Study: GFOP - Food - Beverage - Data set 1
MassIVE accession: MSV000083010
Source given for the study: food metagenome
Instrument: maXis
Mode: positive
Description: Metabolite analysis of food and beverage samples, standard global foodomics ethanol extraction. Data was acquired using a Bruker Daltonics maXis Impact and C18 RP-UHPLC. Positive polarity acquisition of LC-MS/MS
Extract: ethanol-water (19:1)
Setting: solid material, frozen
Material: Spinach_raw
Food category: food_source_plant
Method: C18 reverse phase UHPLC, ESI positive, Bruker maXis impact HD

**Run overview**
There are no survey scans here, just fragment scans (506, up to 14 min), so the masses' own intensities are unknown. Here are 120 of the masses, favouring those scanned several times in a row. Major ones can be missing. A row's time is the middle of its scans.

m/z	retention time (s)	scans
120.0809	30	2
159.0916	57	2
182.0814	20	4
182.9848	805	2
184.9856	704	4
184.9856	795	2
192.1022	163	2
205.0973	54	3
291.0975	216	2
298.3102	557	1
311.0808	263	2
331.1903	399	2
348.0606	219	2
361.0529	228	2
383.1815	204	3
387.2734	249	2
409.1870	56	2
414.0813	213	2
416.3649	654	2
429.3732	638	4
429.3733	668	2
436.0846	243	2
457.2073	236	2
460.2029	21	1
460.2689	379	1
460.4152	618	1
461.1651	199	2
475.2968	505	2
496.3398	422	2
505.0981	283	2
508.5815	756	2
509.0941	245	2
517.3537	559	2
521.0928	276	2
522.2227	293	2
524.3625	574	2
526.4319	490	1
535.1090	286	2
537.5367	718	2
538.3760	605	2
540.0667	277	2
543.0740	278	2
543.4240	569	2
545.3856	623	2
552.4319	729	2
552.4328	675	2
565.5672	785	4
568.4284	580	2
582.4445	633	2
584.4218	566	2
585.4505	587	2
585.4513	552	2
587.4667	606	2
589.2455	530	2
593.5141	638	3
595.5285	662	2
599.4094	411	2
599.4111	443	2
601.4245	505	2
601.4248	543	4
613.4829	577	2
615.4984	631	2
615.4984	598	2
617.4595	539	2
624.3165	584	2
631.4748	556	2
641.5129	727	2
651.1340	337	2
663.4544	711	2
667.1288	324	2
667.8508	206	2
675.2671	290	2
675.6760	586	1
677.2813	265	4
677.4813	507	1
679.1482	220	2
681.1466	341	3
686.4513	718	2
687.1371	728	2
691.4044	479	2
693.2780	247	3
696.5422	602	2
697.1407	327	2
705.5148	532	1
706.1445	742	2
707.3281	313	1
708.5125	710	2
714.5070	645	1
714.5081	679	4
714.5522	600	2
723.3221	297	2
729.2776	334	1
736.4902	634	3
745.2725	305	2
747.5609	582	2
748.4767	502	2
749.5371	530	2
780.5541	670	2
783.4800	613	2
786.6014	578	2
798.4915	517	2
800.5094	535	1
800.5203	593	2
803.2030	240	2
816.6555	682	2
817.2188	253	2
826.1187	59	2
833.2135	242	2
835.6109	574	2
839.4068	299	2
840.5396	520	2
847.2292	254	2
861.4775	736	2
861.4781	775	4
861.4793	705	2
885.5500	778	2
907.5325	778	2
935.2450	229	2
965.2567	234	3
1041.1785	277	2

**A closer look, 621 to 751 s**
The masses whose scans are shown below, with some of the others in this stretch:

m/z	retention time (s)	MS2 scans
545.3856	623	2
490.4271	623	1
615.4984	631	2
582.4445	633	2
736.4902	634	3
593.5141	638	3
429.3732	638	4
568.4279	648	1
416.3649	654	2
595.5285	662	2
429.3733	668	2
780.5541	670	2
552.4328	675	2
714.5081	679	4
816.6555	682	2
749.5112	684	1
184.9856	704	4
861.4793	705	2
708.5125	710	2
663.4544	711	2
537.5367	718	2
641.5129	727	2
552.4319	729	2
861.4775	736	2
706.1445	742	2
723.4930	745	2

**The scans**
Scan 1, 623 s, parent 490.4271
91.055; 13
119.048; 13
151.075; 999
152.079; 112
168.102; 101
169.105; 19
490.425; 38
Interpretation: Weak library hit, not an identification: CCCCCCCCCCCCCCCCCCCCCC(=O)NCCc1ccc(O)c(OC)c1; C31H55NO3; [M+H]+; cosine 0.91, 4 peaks. Ranked ion formulas (unconfirmed): C31H56NO3+, score 0.23.

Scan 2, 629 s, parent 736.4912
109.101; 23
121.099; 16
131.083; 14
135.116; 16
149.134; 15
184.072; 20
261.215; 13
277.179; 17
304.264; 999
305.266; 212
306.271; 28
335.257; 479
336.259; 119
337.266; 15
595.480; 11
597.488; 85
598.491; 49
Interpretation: [M+H]+ of C41H70NO8P; probably LNAPE 36:6|LNAPE 18:3/N-18:3, CCC=CCC=CCC=CCCCCCCCC(=O)NCCOP(=O)(O)OCC(O)COC(=O)CCCCCCCC=CCC=CCC=CCC or a near isomer.
Assigned peaks:
304.264 C20H34NO+
335.257 C21H35O3+
597.488 C39H65O4+

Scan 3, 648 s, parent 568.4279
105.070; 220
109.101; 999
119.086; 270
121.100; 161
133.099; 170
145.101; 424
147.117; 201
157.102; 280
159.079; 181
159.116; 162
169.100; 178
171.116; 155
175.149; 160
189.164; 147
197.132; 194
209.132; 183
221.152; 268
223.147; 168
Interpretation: Small ions: 171.116 C13H15+, 157.102 C12H13+, 147.117 C11H15+, 145.101 C11H13+, 119.086 C9H11+, 109.101 C8H13+, 105.070 C8H9+.

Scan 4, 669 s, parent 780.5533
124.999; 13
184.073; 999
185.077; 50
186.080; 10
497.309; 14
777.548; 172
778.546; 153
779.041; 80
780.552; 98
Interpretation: Level 3: PC 36:5 | C44H78NO8P | [M+H]+.
Assigned peaks:
184.073 C5H15NO4P+
780.552 C44H79NO8P+ (precursor)

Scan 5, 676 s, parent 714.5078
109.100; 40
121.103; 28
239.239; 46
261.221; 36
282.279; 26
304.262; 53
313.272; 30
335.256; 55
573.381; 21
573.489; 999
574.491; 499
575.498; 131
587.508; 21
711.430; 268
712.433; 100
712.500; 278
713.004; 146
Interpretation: [M+H]+ of PE 34:3, C39H72NO8P (rule-based lipid annotation). Only the total of carbons and double bonds is known.
Assigned peaks:
573.489 C37H65O4+

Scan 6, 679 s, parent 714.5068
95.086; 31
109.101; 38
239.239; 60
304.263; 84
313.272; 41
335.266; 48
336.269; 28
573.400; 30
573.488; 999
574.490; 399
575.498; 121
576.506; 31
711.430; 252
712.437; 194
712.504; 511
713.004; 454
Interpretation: phosphatidylethanolamine; PE 34:3; C39H72NO8P; [M+H]+.
Assigned peaks:
304.263 C20H34NO+
573.488 C37H65O4+

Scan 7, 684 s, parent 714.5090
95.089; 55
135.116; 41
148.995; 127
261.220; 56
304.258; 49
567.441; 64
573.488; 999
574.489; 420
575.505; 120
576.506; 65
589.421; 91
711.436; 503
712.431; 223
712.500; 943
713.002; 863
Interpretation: Level 3: PE 34:3 | C39H72NO8P | [M+H]+.
Assigned peaks:
573.488 C37H65O4+
575.505 C37H67O4+
589.421 C32H62O7P+

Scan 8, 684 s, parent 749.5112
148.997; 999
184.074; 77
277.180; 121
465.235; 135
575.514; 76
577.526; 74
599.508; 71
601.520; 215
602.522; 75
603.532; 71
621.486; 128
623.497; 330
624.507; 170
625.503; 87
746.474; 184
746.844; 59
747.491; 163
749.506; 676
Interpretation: C41H75NaO8P+; most likely C41H75O8P as [M+Na]+. No structure assigned. Likely class: Glycerophospholipids.
Assigned peaks:
148.997 C2H7NaO4P+
277.180 C17H25O3+
601.520 C39H69O4+
603.532 C37H72NaO4+
749.506 C41H75NaO8P+ (precursor)

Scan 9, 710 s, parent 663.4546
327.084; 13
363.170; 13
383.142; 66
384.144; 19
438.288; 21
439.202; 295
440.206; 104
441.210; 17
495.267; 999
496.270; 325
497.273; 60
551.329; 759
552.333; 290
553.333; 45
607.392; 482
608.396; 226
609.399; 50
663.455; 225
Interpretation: Tris(2,4-di-tert-butylphenyl)phosphate, C42H63O4P, [M+H]+, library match (level 2). SMILES CC(C)(C)c1ccc(OP(=O)(Oc2ccc(C(C)(C)C)cc2C(C)(C)C)Oc2ccc(C(C)(C)C)cc2C(C)(C)C)c(C(C)(C)C)c1.
Assigned peaks:
383.142 C22H24O4P+
439.202 C26H32O4P+
495.267 C30H40O4P+
551.329 C34H48O4P+
607.392 C38H56O4P+ loss of C4H8
663.455 C42H64O4P+ (precursor)

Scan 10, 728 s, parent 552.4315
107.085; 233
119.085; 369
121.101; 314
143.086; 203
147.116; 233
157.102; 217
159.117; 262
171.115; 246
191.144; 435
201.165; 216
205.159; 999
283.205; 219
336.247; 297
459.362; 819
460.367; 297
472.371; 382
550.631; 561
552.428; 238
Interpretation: Small ions: 159.117 C12H15+, 157.102 C12H13+, 121.101 C9H13+, 119.085 C9H11+.

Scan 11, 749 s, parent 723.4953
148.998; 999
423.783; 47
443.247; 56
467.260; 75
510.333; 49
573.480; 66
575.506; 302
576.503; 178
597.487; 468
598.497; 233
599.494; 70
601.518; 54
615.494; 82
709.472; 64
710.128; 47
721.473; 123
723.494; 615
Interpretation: Tentatively CCCCCC=CCC=CCCCCCCCC(=O)OCC(COP(=O)(O)OCC)OC(=O)CCCCCCCCCCCCCCC or a related isomer (C39H73O8P, [M+Na]+).
Assigned peaks:
148.998 C2H7NaO4P+
601.518 C37H70NaO4+
723.494 C39H73NaO8P+ (precursor)

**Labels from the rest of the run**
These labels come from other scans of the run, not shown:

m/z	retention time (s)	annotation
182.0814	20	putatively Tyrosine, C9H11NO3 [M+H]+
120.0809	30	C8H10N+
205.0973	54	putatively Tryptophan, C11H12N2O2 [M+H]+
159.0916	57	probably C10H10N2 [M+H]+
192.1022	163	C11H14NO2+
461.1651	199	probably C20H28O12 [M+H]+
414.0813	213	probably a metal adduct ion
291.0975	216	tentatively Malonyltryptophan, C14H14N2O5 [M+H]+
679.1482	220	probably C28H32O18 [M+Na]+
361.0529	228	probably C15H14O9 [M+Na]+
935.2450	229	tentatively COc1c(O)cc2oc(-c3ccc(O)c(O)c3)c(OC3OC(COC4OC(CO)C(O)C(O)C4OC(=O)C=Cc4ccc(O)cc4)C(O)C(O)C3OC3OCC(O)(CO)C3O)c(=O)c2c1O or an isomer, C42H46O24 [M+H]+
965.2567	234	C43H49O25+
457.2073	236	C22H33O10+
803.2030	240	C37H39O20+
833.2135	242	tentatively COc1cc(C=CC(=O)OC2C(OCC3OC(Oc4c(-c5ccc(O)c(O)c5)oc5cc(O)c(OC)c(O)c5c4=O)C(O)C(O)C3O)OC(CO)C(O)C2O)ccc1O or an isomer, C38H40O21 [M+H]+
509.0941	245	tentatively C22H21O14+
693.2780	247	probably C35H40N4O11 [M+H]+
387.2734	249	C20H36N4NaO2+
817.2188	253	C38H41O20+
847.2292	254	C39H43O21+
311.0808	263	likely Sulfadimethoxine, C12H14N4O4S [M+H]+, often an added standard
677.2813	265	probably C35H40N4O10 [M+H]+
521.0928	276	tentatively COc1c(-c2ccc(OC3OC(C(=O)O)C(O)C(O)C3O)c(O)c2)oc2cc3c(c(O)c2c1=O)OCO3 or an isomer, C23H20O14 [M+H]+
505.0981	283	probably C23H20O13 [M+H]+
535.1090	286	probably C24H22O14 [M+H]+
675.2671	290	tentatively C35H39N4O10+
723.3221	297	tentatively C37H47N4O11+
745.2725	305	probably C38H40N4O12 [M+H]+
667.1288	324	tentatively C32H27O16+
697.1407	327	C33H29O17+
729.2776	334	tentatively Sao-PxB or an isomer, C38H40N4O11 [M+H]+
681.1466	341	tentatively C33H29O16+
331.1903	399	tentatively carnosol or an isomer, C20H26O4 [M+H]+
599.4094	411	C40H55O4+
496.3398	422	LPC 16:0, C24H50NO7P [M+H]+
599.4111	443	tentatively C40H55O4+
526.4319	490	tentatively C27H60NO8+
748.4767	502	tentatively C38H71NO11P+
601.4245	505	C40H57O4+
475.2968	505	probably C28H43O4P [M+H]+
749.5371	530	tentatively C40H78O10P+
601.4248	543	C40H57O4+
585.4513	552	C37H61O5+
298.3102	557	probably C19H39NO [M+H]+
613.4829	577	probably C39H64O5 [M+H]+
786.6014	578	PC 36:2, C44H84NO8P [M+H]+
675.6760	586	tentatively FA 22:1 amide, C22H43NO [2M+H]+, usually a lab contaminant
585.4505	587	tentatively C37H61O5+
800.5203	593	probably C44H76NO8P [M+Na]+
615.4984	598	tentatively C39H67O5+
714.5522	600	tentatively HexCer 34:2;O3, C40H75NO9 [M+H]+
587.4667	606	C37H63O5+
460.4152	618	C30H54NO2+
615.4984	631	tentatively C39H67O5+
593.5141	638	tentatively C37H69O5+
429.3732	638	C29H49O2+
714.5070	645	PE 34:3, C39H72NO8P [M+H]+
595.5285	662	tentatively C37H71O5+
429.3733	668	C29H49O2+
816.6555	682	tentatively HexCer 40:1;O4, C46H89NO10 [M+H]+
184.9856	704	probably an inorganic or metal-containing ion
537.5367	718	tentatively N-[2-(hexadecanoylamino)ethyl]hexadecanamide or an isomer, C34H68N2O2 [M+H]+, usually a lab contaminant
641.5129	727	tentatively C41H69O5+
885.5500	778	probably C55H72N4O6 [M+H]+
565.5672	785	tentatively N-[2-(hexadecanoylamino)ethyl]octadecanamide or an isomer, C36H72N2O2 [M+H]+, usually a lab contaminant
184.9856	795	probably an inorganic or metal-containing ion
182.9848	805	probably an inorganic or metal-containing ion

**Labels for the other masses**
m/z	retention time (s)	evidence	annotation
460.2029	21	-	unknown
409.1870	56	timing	probably [2M+H]+ of the molecule that gives 205.0973 (putatively Tryptophan)
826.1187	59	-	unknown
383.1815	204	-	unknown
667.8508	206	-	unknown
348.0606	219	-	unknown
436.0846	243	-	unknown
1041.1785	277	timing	probably [2M+H]+ of the molecule that gives 521.0928 (C23H20O14)
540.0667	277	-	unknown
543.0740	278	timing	probably [M+Na]+ of the molecule that gives 521.0928 (C23H20O14)
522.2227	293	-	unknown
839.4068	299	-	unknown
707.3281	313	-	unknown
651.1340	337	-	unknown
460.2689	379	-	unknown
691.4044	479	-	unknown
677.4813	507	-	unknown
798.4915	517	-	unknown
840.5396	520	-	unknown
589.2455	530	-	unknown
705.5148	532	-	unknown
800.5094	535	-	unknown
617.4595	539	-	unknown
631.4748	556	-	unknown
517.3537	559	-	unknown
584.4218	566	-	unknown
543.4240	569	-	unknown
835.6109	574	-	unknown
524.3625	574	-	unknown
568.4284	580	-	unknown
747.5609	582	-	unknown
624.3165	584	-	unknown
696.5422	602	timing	probably [M+H-H2O]+ of the molecule that gives 714.5522 (tentatively HexCer 34:2;O3)
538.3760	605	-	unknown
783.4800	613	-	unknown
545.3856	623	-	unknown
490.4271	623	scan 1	unknown
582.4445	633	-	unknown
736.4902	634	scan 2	likely LNAPE 36:6|LNAPE 18:3/N-18:3 or an isomer, C41H70NO8P [M+H]+
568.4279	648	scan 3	unknown
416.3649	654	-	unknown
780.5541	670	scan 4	PC 36:5, C44H78NO8P [M+H]+
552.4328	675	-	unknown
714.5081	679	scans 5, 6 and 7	PE 34:3, C39H72NO8P [M+H]+
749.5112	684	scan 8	probably C41H75O8P [M+Na]+
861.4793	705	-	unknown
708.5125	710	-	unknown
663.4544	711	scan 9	putatively Tris(2,4-di-tert-butylphenyl)phosphate, C42H63O4P [M+H]+, usually a lab contaminant
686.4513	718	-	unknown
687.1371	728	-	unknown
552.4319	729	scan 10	unknown
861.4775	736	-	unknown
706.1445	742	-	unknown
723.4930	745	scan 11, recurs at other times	tentatively CCCCCC=CCC=CCCCCCCCC(=O)OCC(COP(=O)(O)OCC)OC(=O)CCCCCCCCCCCCCCC or an isomer, C39H73O8P [M+Na]+ (perhaps background, or a peak's tail)
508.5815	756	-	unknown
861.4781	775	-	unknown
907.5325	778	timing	probably [M+Na]+ of the molecule that gives 885.5500 (C55H72N4O6)

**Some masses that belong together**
- At 54 s, 2 masses probably come from one molecule, putatively Tryptophan (C11H12N2O2): 205.0973 [M+H]+ and 409.1870 [2M+H]+.
- At 276 s, 3 masses probably come from one molecule, tentatively COc1c(-c2ccc(OC3OC(C(=O)O)C(O)C(O)C3O)c(O)c2)oc2cc3c(c(O)c2c1=O)OCO3 or an isomer (C23H20O14): 521.0928 [M+H]+, 543.0740 [M+Na]+ and 1041.1785 [2M+H]+.
- At 600 s, 2 masses probably come from one molecule, tentatively HexCer 34:2;O3 (C40H75NO9): 714.5522 [M+H]+ and 696.5422 [M+H-H2O]+.
- At 778 s, 2 masses probably come from one molecule, C55H72N4O6: 885.5500 [M+H]+ and 907.5325 [M+Na]+.